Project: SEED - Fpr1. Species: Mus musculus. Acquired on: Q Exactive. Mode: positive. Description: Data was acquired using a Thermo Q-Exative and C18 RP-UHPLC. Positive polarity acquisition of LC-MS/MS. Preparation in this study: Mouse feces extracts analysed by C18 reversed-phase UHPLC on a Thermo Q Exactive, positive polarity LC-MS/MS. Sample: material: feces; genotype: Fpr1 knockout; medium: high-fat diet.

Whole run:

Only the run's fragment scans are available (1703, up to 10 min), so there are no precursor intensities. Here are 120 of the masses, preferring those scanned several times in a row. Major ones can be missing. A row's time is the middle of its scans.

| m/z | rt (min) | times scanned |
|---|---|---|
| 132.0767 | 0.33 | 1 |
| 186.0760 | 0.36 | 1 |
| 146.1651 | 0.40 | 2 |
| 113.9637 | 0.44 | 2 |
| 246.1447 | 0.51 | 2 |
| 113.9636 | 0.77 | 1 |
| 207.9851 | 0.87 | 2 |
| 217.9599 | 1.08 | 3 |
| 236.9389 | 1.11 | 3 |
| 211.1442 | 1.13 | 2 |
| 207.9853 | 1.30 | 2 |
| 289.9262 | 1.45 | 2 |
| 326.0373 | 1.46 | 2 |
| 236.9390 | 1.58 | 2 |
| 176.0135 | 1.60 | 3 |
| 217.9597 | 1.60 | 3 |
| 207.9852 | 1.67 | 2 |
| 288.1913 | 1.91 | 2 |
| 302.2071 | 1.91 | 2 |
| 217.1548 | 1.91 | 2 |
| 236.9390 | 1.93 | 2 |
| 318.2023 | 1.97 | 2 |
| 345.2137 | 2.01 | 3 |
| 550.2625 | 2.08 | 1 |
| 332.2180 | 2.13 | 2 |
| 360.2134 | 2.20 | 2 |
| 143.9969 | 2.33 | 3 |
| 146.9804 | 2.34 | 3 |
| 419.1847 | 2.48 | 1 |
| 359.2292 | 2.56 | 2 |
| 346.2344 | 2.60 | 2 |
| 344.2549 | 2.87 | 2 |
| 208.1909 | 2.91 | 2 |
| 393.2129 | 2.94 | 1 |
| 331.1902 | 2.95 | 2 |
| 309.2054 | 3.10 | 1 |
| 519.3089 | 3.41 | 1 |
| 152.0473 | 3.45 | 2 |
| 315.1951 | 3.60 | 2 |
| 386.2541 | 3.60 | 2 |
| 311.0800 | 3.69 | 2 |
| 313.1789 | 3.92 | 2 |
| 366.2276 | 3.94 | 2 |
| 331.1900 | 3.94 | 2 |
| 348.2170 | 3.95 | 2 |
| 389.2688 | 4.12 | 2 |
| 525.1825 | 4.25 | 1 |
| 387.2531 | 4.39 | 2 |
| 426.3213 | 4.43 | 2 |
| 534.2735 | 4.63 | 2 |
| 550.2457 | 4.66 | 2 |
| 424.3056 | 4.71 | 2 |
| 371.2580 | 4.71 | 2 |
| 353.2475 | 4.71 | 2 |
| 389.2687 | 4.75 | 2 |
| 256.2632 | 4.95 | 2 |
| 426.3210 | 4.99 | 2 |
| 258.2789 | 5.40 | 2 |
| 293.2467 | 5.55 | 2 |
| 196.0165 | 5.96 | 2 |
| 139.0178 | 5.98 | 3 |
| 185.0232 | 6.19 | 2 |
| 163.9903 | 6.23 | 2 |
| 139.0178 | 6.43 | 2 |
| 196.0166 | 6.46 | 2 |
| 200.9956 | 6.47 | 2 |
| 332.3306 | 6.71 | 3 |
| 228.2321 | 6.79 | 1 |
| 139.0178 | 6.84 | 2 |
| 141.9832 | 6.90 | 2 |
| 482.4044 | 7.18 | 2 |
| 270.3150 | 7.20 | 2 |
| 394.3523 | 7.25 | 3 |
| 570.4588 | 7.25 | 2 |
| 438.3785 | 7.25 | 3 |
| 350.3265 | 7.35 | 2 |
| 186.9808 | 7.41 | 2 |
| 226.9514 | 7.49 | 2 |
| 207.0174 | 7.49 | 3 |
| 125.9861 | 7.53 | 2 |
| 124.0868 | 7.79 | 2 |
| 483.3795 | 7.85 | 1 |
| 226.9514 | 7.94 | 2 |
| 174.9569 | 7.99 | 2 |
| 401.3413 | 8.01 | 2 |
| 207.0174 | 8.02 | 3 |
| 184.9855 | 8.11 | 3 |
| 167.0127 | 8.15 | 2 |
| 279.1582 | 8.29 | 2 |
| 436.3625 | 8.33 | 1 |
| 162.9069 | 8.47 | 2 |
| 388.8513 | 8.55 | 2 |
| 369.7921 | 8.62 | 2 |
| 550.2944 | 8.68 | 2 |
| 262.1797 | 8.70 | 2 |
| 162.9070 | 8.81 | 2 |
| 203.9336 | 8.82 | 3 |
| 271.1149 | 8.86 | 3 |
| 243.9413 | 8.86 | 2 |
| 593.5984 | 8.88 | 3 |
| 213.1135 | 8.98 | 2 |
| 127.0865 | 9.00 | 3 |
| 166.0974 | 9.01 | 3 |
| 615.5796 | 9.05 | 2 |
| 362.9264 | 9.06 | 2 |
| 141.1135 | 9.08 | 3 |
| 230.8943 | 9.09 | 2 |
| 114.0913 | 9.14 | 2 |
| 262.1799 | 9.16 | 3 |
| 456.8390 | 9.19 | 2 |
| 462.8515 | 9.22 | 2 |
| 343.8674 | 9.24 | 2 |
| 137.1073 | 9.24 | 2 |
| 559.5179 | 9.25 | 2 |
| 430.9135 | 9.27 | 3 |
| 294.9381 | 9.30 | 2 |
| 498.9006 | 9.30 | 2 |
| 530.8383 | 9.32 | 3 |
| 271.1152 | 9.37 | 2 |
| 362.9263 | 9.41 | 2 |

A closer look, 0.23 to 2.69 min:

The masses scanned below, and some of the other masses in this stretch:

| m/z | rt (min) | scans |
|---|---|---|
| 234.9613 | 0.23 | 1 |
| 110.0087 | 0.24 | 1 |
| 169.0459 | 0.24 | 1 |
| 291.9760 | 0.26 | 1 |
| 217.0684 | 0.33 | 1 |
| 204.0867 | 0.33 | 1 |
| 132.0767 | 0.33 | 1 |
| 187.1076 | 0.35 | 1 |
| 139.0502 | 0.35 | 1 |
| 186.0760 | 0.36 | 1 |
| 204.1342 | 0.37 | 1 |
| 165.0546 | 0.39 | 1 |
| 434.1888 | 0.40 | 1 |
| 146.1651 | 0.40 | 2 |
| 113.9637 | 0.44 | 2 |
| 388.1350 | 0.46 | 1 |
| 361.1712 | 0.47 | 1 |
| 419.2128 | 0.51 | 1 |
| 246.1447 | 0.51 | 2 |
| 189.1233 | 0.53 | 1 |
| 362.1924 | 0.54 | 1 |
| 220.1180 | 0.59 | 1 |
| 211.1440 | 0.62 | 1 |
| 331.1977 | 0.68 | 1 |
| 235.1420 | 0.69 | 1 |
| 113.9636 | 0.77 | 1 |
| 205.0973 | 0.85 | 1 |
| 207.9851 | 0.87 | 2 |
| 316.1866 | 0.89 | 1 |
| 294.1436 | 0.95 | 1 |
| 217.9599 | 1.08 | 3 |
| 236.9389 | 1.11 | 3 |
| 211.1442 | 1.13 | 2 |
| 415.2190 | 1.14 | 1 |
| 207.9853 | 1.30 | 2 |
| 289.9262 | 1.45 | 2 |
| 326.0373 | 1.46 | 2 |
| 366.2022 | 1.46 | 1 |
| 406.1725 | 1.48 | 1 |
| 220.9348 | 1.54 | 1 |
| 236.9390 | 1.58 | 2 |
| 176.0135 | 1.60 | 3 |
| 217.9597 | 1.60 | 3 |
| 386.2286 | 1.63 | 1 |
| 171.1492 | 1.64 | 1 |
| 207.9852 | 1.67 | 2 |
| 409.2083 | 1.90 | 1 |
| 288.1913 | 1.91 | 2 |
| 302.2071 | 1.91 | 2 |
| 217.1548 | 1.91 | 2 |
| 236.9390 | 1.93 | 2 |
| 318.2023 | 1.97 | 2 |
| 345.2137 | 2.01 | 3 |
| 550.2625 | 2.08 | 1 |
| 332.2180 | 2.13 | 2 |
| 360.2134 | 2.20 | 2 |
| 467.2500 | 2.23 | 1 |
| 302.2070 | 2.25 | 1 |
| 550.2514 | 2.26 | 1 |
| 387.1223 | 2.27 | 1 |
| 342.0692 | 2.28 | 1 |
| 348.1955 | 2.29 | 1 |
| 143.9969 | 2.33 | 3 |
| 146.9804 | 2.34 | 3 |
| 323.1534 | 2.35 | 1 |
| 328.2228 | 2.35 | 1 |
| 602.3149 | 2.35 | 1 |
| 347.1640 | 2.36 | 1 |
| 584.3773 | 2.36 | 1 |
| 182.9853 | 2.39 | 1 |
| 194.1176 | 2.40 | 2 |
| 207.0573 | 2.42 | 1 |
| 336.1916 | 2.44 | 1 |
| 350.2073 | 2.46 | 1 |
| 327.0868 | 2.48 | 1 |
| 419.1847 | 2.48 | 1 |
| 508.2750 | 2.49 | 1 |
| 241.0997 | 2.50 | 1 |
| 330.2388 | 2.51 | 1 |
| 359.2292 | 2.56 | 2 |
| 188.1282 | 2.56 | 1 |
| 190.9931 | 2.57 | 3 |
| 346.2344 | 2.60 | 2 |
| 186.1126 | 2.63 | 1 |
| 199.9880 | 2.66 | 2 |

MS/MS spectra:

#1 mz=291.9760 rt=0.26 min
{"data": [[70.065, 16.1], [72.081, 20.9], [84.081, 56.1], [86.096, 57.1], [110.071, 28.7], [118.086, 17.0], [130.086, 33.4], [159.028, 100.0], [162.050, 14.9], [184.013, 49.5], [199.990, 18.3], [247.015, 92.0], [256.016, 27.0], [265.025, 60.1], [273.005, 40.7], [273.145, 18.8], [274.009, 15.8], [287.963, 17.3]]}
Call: Fragments with one fitting formula: 86.096 C5H12N+, 84.081 C5H10N+, 72.081 C4H10N+, 70.065 C4H8N+. Formula: undetermined. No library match.

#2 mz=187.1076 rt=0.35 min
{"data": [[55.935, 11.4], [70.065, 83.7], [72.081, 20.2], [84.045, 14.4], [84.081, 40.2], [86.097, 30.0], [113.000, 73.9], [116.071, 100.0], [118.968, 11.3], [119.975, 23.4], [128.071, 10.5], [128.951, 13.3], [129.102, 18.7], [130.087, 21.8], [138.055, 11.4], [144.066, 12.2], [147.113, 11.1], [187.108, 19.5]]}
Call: Ion C8H15N2O3+, likely [M+H]+ of C8H14N2O3; structure open.
Peak assignments: m/z 187.108 C8H15N2O3+ precursor; m/z 144.066 C6H10NO3+ loss of C2H5N; m/z 138.055 C7H8NO2+; m/z 130.087 C6H12NO2+ loss of C2H3NO; m/z 129.102 C6H13N2O+ loss of C2H2O2; m/z 128.071 C6H10NO2+ loss of C2H5NO; m/z 116.071 C5H10NO2+ loss of C3H5NO; m/z 86.097 C5H12N+; m/z 84.081 C5H10N+; m/z 84.045 C4H6NO+; m/z 72.081 C4H10N+; m/z 70.065 C4H8N+
Possible structures for C8H14N2O3 [M+H]+ (probability): Alanyl-proline, CC(N)C(=O)N1CCCC1C(=O)O (0.47); not listed (0.53)

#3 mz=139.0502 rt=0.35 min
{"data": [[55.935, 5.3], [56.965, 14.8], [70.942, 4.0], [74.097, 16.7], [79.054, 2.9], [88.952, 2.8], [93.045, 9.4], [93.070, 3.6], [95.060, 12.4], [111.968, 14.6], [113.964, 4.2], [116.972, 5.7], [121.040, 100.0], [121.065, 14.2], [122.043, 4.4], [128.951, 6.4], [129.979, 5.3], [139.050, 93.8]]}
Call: Ion C6H7N2O2+, likely [M+H]+ of C6H6N2O2; structure open.
Peak assignments: m/z 139.050 C6H7N2O2+ precursor; m/z 121.040 C6H5N2O+ loss of H2O; m/z 95.060 C5H7N2+ loss of CO2; m/z 93.045 C5H5N2+ loss of CH2O2
Possible structures for C6H6N2O2 [M+H]+ (probability): Urocanic acid, O=C(O)C=Cc1cnc[nH]1 (0.37); 2-aminonicotinic acid, Nc1ncccc1C(=O)O (0.14); not listed (0.49)

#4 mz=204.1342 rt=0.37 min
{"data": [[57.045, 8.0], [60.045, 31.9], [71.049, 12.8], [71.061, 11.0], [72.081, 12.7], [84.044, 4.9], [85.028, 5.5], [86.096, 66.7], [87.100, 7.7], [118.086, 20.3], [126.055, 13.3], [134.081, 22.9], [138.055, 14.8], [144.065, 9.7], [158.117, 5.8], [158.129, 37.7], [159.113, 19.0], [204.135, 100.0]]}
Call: Elutes with scan 2, and the two masses fit one molecule, C8H14N2O3, as [M+H]+ there and [M+NH4]+ here. So this ion is probably C8H18N3O3+.
Peak assignments: m/z 204.135 C8H18N3O3+ precursor; m/z 159.113 C7H15N2O2+ loss of CH3NO; m/z 158.129 C7H16N3O+ loss of CH2O2; m/z 144.065 C6H10NO3+ loss of C2H8N2; m/z 134.081 C5H12NO3+ loss of C3H6N2; m/z 126.055 C6H8NO2+; m/z 118.086 C5H12NO2+ loss of C3H6N2O; m/z 86.096 C5H12N+; m/z 85.028 C4H5O2+; m/z 84.044 C4H6NO+; m/z 72.081 C4H10N+; m/z 71.061 C3H7N2+; m/z 71.049 C4H7O+; m/z 60.045 C2H6NO+; m/z 57.045 C2H5N2+
Possible structures for C8H17N3O3 [M+H]+ (probability): CN=C(NC)NCCCC(O)C(=O)O (in silico) (0.20); not listed (0.80)

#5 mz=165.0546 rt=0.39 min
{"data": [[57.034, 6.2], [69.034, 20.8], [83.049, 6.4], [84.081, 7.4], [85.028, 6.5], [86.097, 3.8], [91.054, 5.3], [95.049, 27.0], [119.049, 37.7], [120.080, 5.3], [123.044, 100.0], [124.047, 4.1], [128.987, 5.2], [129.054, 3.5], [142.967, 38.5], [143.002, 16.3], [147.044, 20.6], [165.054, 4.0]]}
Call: The ion is C9H9O3+.
Peak assignments: m/z 165.054 C9H9O3+ precursor; m/z 147.044 C9H7O2+ loss of H2O; m/z 123.044 C7H7O2+ loss of C2H2O; m/z 119.049 C8H7O+ loss of CH2O2; m/z 95.049 C6H7O+ loss of C3H2O2; m/z 91.054 C7H7+ loss of C2H2O3; m/z 85.028 C4H5O2+ loss of C5H4O; m/z 83.049 C5H7O+ loss of C4H2O2; m/z 69.034 C4H5O+ loss of C5H4O2; m/z 57.034 C3H5O+

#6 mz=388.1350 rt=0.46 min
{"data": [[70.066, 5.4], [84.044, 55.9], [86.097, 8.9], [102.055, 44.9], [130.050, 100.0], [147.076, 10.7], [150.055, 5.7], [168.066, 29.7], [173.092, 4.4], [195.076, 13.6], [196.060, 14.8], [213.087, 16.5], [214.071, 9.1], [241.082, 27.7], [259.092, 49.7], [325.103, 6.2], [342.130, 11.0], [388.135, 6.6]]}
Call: The ion is C15H22N3O9+.
Peak assignments: m/z 388.135 C15H22N3O9+ precursor; m/z 342.130 C14H20N3O7+ loss of CH2O2; m/z 325.103 C14H17N2O7+ loss of CH5NO2; m/z 259.092 C10H15N2O6+; m/z 241.082 C10H13N2O5+; m/z 214.071 C9H12NO5+; m/z 213.087 C9H13N2O4+; m/z 196.060 C9H10NO4+; m/z 195.076 C9H11N2O3+; m/z 173.092 C7H13N2O3+; m/z 168.066 C8H10NO3+; m/z 150.055 C8H8NO2+; m/z 147.076 C5H11N2O3+; m/z 130.050 C5H8NO3+; m/z 102.055 C4H8NO2+; m/z 86.097 C5H12N+; m/z 84.044 C4H6NO+; m/z 70.066 C4H8N+

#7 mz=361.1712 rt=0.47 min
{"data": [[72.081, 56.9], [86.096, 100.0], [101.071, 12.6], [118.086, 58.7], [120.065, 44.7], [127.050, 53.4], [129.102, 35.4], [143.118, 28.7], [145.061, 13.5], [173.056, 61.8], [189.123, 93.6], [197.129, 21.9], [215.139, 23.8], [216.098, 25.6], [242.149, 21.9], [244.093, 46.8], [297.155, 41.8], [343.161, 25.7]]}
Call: Ion C14H25N4O7+, likely [M+H]+ of C14H24N4O7; structure open.
Peak assignments: m/z 343.161 C14H23N4O6+ loss of H2O; m/z 244.093 C9H14N3O5+; m/z 242.149 C11H20N3O3+; m/z 216.098 C8H14N3O4+; m/z 215.139 C10H19N2O3+; m/z 197.129 C10H17N2O2+; m/z 189.123 C8H17N2O3+; m/z 173.056 C6H9N2O4+; m/z 145.061 C5H9N2O3+; m/z 143.118 C7H15N2O+; m/z 129.102 C6H13N2O+; m/z 127.050 C5H7N2O2+; m/z 120.065 C4H10NO3+; m/z 118.086 C5H12NO2+; m/z 101.071 C4H9N2O+; m/z 86.096 C5H12N+; m/z 72.081 C4H10N+
Possible structures for C14H24N4O7 [M+H]+ (probability): CC(NC(=O)C(CC(=O)O)NC(=O)CN)C(=O)NC(C(=O)O)C(C)C (in silico) (0.19); not listed (0.81)

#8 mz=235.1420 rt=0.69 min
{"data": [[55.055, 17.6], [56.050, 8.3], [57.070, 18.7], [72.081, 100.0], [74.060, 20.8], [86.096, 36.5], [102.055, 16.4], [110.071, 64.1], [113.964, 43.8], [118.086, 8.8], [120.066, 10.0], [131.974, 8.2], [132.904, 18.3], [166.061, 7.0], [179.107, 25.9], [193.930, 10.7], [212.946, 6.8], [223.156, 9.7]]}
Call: Fragments with one fitting formula: 120.066 C4H10NO3+, 118.086 C5H12NO2+, 102.055 C4H8NO2+, 86.096 C5H12N+, 74.060 C3H8NO+, 72.081 C4H10N+, 57.070 C4H9+, 56.050 C3H6N+, 55.055 C4H7+. Formula: undetermined. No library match.

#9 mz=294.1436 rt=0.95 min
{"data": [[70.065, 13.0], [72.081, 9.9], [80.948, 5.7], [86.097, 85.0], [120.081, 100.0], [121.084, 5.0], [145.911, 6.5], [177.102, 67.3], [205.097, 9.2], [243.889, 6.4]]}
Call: Ion C14H20N3O4+, likely [M+H]+ of C14H19N3O4; structure open.
Peak assignments: m/z 205.097 C11H13N2O2+ loss of C3H7NO2; m/z 177.102 C10H13N2O+; m/z 120.081 C8H10N+; m/z 86.097 C5H12N+; m/z 72.081 C4H10N+; m/z 70.065 C4H8N+
Possible structures for C14H19N3O4 [M+H]+ (probability): Gly-Phe-Ala, CC(NC(=O)C(Cc1ccccc1)NC(=O)CN)C(=O)O (0.51); not listed (0.49)

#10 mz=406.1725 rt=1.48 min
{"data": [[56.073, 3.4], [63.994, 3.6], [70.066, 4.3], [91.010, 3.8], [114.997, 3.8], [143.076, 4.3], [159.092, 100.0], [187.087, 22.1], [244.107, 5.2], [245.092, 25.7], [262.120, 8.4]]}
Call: Ion C18H24N5O6+, likely [M+H]+ of C18H23N5O6; structure open. Class: Polypeptides.
Peak assignments: m/z 262.120 C13H16N3O3+; m/z 245.092 C13H13N2O3+; m/z 187.087 C11H11N2O+; m/z 159.092 C10H11N2+; m/z 70.066 C4H8N+
Possible structures for C18H23N5O6 [M+H]+ (probability): NCC(=O)NC(CO)C(=O)NC(Cc1c[nH]c2ccccc12)C(=O)NCC(=O)O (in silico) (0.14); NC(CO)C(=O)NCC(=O)NC(Cc1c[nH]c2ccccc12)C(=O)NCC(=O)O (in silico) (0.05); not listed (0.81)

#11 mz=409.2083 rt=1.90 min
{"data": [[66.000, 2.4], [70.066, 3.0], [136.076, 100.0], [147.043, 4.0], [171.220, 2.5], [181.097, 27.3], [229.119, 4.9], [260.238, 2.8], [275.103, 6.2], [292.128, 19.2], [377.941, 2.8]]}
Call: Ion C19H29N4O6+, likely [M+H]+ of C19H28N4O6; structure open.
Peak assignments: m/z 275.103 C14H15N2O4+; m/z 229.119 C10H17N2O4+; m/z 181.097 C9H13N2O2+; m/z 147.043 C9H7O2+; m/z 136.076 C8H10NO+
Possible structures for C19H28N4O6 [M+H]+ (probability): Tyr-Gln-Val, CC(C)C(NC(=O)C(CCC(N)=O)NC(=O)C(N)Cc1ccc(O)cc1)C(=O)O (0.49); not listed (0.51)

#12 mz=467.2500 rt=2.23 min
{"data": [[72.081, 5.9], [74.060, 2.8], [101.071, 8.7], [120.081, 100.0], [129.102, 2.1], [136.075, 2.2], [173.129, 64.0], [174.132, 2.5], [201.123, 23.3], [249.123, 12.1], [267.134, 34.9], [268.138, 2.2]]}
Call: Ion C22H35N4O7+, likely [M+H]+ of C22H34N4O7; structure open. Class: Polypeptides.
Peak assignments: m/z 267.134 C13H19N2O4+; m/z 249.123 C13H17N2O3+; m/z 201.123 C9H17N2O3+; m/z 173.129 C8H17N2O2+; m/z 120.081 C8H10N+; m/z 101.071 C4H9N2O+; m/z 72.081 C4H10N+
Possible structures for C22H34N4O7 [M+H]+ (probability): CC(C)C(NC(=O)C(N)C(C)O)C(=O)NC(Cc1ccccc1)C(=O)NC(C(=O)O)C(C)O (in silico) (0.13); not listed (0.87)

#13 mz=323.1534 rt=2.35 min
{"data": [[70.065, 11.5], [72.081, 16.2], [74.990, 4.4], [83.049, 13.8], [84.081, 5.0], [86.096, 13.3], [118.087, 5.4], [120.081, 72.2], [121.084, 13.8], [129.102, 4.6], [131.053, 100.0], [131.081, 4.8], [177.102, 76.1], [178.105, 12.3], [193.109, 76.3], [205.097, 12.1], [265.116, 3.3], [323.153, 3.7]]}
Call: Fragments with one fitting formula: 120.081 C8H10N+, 118.087 C5H12NO2+, 86.096 C5H12N+, 83.049 C5H7O+, 72.081 C4H10N+, 70.065 C4H8N+. Tentative formulas, best first: C15H23N4O2S+ 0.42. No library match.

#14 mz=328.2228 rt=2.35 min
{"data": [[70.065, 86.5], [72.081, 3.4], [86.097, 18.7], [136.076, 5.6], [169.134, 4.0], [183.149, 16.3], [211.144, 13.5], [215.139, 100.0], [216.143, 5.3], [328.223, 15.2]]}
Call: Ion C16H30N3O4+, likely [M+H]+ of C16H29N3O4; structure open.
Peak assignments: m/z 328.223 C16H30N3O4+ precursor; m/z 215.139 C10H19N2O3+; m/z 211.144 C11H19N2O2+; m/z 183.149 C10H19N2O+; m/z 136.076 C8H10NO+; m/z 86.097 C5H12N+; m/z 70.065 C4H8N+
Possible structures for C16H29N3O4 [M+H]+ (probability): Ile-Pro-Val, CCC(C)C(N)C(=O)N1CCCC1C(=O)NC(C(=O)O)C(C)C (0.28); Leu-Pro-Val, CC(C)CC(N)C(=O)N1CCCC1C(=O)NC(C(=O)O)C(C)C (0.10); CCC(C)C(NC(=O)C1CCCN1C(=O)C(N)C(C)C)C(=O)O (0.03); not listed (0.59)

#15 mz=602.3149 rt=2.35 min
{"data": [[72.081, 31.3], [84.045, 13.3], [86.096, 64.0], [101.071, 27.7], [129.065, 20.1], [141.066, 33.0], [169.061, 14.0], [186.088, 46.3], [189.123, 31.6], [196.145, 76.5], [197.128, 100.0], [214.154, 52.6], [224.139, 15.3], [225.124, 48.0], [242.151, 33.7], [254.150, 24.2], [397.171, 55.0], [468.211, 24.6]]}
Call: Ion C25H44N7O10+, likely [M+H]+ of C25H43N7O10; structure open.
Peak assignments: m/z 397.171 C17H25N4O7+; m/z 254.150 C12H20N3O3+; m/z 225.124 C11H17N2O3+; m/z 224.139 C11H18N3O2+; m/z 214.154 C10H20N3O2+; m/z 197.128 C10H17N2O2+; m/z 196.145 C10H18N3O+; m/z 189.123 C8H17N2O3+; m/z 186.088 C7H12N3O3+; m/z 169.061 C7H9N2O3+; m/z 141.066 C6H9N2O2+; m/z 129.065 C5H9N2O2+; m/z 101.071 C4H9N2O+; m/z 86.096 C5H12N+; m/z 84.045 C4H6NO+; m/z 72.081 C4H10N+

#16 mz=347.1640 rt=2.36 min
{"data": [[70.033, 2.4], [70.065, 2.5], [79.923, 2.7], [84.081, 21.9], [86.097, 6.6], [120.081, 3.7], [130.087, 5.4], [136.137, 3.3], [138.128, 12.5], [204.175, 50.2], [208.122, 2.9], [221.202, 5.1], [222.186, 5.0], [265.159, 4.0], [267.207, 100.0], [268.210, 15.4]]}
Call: Losses from the precursor: SO3 to 267.207. Fragments with one fitting formula: 138.128 C9H16N+, 86.097 C5H12N+, 84.081 C5H10N+. Formula: undetermined. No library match.

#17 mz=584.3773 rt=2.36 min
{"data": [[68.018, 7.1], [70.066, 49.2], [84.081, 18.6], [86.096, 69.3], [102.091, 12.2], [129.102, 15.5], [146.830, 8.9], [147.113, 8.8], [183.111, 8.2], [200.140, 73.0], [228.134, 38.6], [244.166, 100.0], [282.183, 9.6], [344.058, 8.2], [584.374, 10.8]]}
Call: Fragments with one fitting formula: 147.113 C6H15N2O2+, 86.096 C5H12N+, 84.081 C5H10N+, 70.066 C4H8N+. Formula: undetermined. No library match.

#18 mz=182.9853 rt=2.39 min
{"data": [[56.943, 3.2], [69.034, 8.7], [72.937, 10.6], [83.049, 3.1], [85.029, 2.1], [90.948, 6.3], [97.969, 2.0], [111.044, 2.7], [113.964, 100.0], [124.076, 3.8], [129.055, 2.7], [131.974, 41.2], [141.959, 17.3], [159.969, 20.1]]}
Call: Reads as inorganic or metal-containing ion.

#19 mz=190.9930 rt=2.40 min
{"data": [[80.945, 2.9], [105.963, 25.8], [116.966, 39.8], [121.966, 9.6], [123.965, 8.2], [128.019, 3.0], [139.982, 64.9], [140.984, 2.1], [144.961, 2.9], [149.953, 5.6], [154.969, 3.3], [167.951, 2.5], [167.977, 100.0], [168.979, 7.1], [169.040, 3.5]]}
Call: Reads as inorganic or metal-containing ion.

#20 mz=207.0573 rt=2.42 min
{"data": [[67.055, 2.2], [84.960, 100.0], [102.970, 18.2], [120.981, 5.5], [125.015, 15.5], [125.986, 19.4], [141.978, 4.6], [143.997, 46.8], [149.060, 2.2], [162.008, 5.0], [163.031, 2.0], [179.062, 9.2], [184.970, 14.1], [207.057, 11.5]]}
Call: Probably not a sample metabolite as such: calcium adduct ion, CaC6H16N2OCl+.

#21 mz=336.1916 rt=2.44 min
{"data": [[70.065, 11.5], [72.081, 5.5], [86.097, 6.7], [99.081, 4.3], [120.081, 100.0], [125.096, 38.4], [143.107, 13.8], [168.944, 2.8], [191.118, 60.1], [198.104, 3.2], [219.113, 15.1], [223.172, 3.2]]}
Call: Tentatively Ala-Phe-Val, CC(N)C(=O)NC(Cc1ccccc1)C(=O)NC(C(=O)O)C(C)C or a related isomer (C17H25N3O4, [M+H]+).
Peak assignments: m/z 219.113 C12H15N2O2+; m/z 191.118 C11H15N2O+; m/z 143.107 C8H15O2+; m/z 125.096 C8H13O+; m/z 120.081 C8H10N+; m/z 99.081 C6H11O+; m/z 86.097 C5H12N+; m/z 72.081 C4H10N+; m/z 70.065 C4H8N+
Possible structures for C17H25N3O4 [M+H]+ (probability): Ala-Phe-Val, CC(N)C(=O)NC(Cc1ccccc1)C(=O)NC(C(=O)O)C(C)C (0.08); Phe-Ala-Val, CC(NC(=O)C(N)Cc1ccccc1)C(=O)NC(C(=O)O)C(C)C (0.03); not listed (0.89)

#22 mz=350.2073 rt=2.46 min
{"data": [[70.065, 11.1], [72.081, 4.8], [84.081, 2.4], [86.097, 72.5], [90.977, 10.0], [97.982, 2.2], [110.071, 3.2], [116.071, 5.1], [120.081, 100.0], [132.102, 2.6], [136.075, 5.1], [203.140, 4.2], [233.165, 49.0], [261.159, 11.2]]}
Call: Tentatively Phe-Ile-Ala, CCC(C)C(NC(=O)C(N)Cc1ccccc1)C(=O)NC(C)C(=O)O or a related isomer (C18H27N3O4, [M+H]+). Class: Polypeptides.
Peak assignments: m/z 261.159 C15H21N2O2+ loss of C3H7NO2; m/z 233.165 C14H21N2O+; m/z 203.140 C9H19N2O3+; m/z 136.075 C8H10NO+; m/z 120.081 C8H10N+; m/z 116.071 C5H10NO2+; m/z 86.097 C5H12N+; m/z 72.081 C4H10N+; m/z 70.065 C4H8N+
Possible structures for C18H27N3O4 [M+H]+ (probability): Phe-Ile-Ala, CCC(C)C(NC(=O)C(N)Cc1ccccc1)C(=O)NC(C)C(=O)O (0.07); Leu-Phe-Ala, CC(C)CC(N)C(=O)NC(Cc1ccccc1)C(=O)NC(C)C(=O)O (0.06); Ile-Phe-Ala, CCC(C)C(N)C(=O)NC(Cc1ccccc1)C(=O)NC(C)C(=O)O (0.04); Phe-Ala-Ile, CCC(C)C(NC(=O)C(C)NC(=O)C(N)Cc1ccccc1)C(=O)O (0.03); not listed (0.80)

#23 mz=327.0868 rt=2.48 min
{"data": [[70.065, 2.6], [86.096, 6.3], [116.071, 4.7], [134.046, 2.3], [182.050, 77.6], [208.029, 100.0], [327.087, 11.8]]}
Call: Tentatively CSc1nc(NC(=O)NC(C(=O)O)C(C)O)c2[nH]cnc2n1 (C11H14N6O4S, [M+H]+).
Peak assignments: m/z 327.087 C11H15N6O4S+ precursor; m/z 208.029 C7H6N5OS+; m/z 182.050 C6H8N5S+; m/z 116.071 C5H10NO2+; m/z 86.096 C5H12N+
Possible structures for C11H14N6O4S [M+H]+ (probability): CSc1nc(NC(=O)NC(C(=O)O)C(C)O)c2[nH]cnc2n1 (0.56); not listed (0.44)

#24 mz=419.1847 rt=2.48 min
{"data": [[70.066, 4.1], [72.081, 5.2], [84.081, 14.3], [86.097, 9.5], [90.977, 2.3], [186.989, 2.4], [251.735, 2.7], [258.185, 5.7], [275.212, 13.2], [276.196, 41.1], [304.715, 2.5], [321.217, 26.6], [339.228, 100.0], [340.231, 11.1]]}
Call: Losses from the precursor: SO3 to 339.228. Tentative formulas, best first: C18H31N2O7S+ 0.63. If right, neutral C18H30N2O7S, [M+H]+. If C18H31N2O7S+: fragment formulas: 339.228 C18H31N2O4+, 321.217 C18H29N2O3+, 276.196 C17H26NO2+, 275.212 C17H27N2O+, 258.185 C17H24NO+, 86.097 C5H12N+, 84.081 C5H10N+, 72.081 C4H10N+, 70.066 C4H8N+. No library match.

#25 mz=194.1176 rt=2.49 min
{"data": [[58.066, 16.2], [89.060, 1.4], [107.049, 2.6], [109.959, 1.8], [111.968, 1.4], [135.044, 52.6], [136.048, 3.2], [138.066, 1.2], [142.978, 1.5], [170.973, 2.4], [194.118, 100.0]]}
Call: Tentatively (4-carboxyphenyl)methyl-trimethylazanium, C[N+](C)(C)Cc1ccc(C(=O)O)cc1 (C11H16NO2, [M]+).
Peak assignments: m/z 194.118 C11H16NO2+ precursor; m/z 135.044 C8H7O2+ loss of C3H9N; m/z 107.049 C7H7O+ loss of C4H9NO; m/z 58.066 C3H8N+
Possible structures for C11H16NO2 [M]+ (probability): (4-carboxyphenyl)methyl-trimethylazanium, C[N+](C)(C)Cc1ccc(C(=O)O)cc1 (0.57); (3-carboxyphenyl)methyl-trimethylazanium, C[N+](C)(C)Cc1cccc(C(=O)O)c1 (0.06); not listed (0.37)

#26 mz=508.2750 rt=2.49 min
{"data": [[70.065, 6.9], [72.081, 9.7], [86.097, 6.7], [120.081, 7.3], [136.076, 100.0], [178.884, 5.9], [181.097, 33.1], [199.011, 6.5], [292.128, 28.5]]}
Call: Ion C22H39N5NaO7+, likely [M+Na]+ of C22H39N5O7; structure open. This ion alone may not settle the call.
Peak assignments: m/z 292.128 C14H21NaO5+•; m/z 181.097 C9H13N2O2+; m/z 136.076 C8H10NO+; m/z 120.081 C8H10N+; m/z 86.097 C5H12N+; m/z 72.081 C4H10N+; m/z 70.065 C4H8N+

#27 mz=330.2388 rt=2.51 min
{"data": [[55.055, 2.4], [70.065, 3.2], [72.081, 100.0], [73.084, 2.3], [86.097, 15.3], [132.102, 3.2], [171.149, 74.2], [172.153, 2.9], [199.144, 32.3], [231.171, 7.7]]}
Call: Ion C16H32N3O4+, likely [M+H]+ of C16H31N3O4; structure open.
Peak assignments: m/z 231.171 C11H23N2O3+ loss of C5H9NO; m/z 199.144 C10H19N2O2+; m/z 171.149 C9H19N2O+; m/z 86.097 C5H12N+; m/z 72.081 C4H10N+
Possible structures for C16H31N3O4 [M+H]+ (probability): Val-Val-Leu, CC(C)CC(NC(=O)C(NC(=O)C(N)C(C)C)C(C)C)C(=O)O (0.29); Val-Val-Ile, CCC(C)C(NC(=O)C(NC(=O)C(N)C(C)C)C(C)C)C(=O)O (0.18); not listed (0.53)

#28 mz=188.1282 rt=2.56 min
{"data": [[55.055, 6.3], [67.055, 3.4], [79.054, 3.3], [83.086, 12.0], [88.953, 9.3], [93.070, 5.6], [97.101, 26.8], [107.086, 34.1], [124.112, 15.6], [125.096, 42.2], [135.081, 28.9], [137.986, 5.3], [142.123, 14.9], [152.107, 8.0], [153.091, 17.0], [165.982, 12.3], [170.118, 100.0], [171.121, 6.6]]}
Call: Tentatively 9-amino-9-oxononanoic acid, NC(=O)CCCCCCCC(=O)O (C9H17NO3, [M+H]+).
Peak assignments: m/z 170.118 C9H16NO2+ loss of H2O; m/z 153.091 C9H13O2+ loss of H2O + NH3; m/z 152.107 C9H14NO+ loss of 2 H2O; m/z 142.123 C8H16NO+ loss of CH2O2; m/z 135.081 C9H11O+ loss of 2 H2O + NH3; m/z 125.096 C8H13O+ loss of CH5NO2; m/z 124.112 C8H14N+ loss of CH2O2 + H2O; m/z 107.086 C8H11+; m/z 97.101 C7H13+ loss of C2H5NO3; m/z 93.070 C7H9+; m/z 83.086 C6H11+; m/z 55.055 C4H7+
Possible structures for C9H17NO3 [M+H]+ (probability): 9-amino-9-oxononanoic acid, NC(=O)CCCCCCCC(=O)O (0.52); 8-amino-7-oxononanoic acid, CC(N)C(=O)CCCCCC(=O)O (0.07); 8-amino-2-methyl-8-oxooctanoic acid, CC(CCCCCC(N)=O)C(=O)O (0.05); not listed (0.36)

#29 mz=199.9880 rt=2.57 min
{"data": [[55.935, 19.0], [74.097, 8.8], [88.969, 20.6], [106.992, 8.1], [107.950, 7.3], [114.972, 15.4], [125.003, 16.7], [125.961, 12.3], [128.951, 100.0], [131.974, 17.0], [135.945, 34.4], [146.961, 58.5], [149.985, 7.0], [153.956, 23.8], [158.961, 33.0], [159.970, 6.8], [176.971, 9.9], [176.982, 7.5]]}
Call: Reads as inorganic or metal-containing ion.

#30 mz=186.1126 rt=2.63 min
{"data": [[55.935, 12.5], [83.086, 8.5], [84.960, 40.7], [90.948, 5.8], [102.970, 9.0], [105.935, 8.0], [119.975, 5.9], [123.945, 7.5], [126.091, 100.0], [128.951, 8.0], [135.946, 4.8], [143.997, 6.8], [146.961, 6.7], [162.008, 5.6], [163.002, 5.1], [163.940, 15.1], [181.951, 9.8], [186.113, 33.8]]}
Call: Ion C9H16NO3+, likely [M+H]+ of C9H15NO3; structure open.
Peak assignments: m/z 186.113 C9H16NO3+ precursor; m/z 126.091 C7H12NO+ loss of C2H4O2; m/z 83.086 C6H11+

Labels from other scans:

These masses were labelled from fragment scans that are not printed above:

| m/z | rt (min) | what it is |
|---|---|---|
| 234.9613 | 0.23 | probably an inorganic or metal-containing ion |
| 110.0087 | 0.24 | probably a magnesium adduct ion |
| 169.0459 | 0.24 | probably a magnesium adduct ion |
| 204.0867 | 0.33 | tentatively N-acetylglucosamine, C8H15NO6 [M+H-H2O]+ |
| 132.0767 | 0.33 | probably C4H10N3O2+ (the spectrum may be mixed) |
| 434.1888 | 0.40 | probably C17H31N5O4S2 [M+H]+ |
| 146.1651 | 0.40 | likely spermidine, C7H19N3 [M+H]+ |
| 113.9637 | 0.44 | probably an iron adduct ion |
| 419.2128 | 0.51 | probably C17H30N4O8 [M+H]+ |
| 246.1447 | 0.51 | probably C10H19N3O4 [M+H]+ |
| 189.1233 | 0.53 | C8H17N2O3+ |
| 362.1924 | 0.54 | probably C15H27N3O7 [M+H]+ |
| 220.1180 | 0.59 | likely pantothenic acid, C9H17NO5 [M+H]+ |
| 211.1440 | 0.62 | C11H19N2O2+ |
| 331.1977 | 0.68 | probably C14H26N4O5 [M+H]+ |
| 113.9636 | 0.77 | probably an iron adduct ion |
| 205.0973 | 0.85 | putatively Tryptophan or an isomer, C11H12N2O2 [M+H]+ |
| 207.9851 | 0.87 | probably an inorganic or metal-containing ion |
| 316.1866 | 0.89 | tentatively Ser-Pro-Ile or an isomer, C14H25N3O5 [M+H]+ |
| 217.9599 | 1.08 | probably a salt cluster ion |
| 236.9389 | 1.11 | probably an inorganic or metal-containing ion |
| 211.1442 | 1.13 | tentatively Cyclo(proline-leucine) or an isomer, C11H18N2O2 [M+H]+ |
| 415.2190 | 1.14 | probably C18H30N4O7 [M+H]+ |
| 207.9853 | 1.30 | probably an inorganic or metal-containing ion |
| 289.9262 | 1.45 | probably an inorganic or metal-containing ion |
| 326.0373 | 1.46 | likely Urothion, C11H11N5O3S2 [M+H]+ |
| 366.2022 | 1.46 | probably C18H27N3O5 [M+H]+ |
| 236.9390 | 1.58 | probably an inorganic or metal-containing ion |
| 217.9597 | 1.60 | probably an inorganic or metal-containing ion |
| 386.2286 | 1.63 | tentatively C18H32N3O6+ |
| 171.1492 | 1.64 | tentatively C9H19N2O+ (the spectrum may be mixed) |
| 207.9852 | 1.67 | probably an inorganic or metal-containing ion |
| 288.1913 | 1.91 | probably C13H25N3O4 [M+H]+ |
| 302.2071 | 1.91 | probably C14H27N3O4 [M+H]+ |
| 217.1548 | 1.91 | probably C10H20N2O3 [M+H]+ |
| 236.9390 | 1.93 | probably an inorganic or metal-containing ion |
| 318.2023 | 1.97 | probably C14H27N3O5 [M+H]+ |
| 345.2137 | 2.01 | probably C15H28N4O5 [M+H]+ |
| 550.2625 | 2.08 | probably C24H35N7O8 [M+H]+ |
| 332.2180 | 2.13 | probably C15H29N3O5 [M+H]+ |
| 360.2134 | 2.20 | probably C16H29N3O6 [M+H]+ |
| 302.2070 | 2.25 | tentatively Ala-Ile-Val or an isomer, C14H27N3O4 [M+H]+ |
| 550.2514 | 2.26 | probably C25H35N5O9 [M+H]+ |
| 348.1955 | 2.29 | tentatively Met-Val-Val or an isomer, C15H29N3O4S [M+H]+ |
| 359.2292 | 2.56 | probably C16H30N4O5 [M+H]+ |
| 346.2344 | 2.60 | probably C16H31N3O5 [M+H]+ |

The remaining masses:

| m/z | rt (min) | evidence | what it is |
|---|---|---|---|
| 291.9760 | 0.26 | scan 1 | not assigned |
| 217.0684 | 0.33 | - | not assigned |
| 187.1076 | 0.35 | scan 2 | probably C8H14N2O3 [M+H]+ |
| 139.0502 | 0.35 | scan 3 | probably C6H6N2O2 [M+H]+ |
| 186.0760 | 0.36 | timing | probably [M+H-2H2O]+ of the molecule that gives 204.0867 (tentatively N-acetylglucosamine) |
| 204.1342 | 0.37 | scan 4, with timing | probably [M+NH4]+ of the molecule that gives 187.1076 (C8H14N2O3) |
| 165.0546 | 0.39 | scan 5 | C9H9O3+ |
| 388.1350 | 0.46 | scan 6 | C15H22N3O9+ |
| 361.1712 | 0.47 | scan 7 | probably C14H24N4O7 [M+H]+ |
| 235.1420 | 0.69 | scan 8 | not assigned |
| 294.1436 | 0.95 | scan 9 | probably C14H19N3O4 [M+H]+ |
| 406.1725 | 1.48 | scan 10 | probably C18H23N5O6 [M+H]+ |
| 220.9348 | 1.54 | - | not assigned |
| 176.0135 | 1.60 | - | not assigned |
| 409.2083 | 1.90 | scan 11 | probably C19H28N4O6 [M+H]+ |
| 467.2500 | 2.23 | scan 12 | probably C22H34N4O7 [M+H]+ |
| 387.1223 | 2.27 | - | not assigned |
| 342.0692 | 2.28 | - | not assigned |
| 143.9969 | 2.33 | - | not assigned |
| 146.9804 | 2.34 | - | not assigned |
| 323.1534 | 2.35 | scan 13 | not assigned |
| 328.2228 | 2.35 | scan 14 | probably C16H29N3O4 [M+H]+ |
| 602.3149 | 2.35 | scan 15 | probably C25H43N7O10 [M+H]+ |
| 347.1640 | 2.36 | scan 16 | not assigned |
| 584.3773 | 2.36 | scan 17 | not assigned |
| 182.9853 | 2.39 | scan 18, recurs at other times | probably an inorganic or metal-containing ion (perhaps background, or a peak's tail) |
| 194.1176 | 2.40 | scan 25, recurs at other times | tentatively (4-carboxyphenyl)methyl-trimethylazanium, C11H16NO2 [M]+, usually a lab contaminant (perhaps background, or a peak's tail) |
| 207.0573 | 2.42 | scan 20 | probably a calcium adduct ion |
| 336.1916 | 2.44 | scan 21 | tentatively Ala-Phe-Val or an isomer, C17H25N3O4 [M+H]+ |
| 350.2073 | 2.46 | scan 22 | tentatively Phe-Ile-Ala or an isomer, C18H27N3O4 [M+H]+ |
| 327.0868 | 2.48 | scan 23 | tentatively CSc1nc(NC(=O)NC(C(=O)O)C(C)O)c2[nH]cnc2n1, C11H14N6O4S [M+H]+ |
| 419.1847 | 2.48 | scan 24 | not assigned |
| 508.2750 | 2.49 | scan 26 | probably C22H39N5O7 [M+Na]+ |
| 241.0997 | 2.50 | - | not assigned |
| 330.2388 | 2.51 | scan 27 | probably C16H31N3O4 [M+H]+ |
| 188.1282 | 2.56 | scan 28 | tentatively 9-amino-9-oxononanoic acid, C9H17NO3 [M+H]+ |
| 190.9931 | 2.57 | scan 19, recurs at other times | probably an inorganic or metal-containing ion (perhaps background, or a peak's tail) |
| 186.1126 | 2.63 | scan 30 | probably C9H15NO3 [M+H]+ |
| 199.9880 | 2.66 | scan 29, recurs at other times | probably an inorganic or metal-containing ion (perhaps background, or a peak's tail) |

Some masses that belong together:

- At 0.33 min, 2 masses probably come from one molecule, tentatively N-acetylglucosamine (C8H15NO6): 204.0867 [M+H-H2O]+ and 186.0760 [M+H-2H2O]+.
- At 0.35 min, 2 masses probably come from one molecule, C8H14N2O3: 187.1076 [M+H]+ and 204.1342 [M+NH4]+.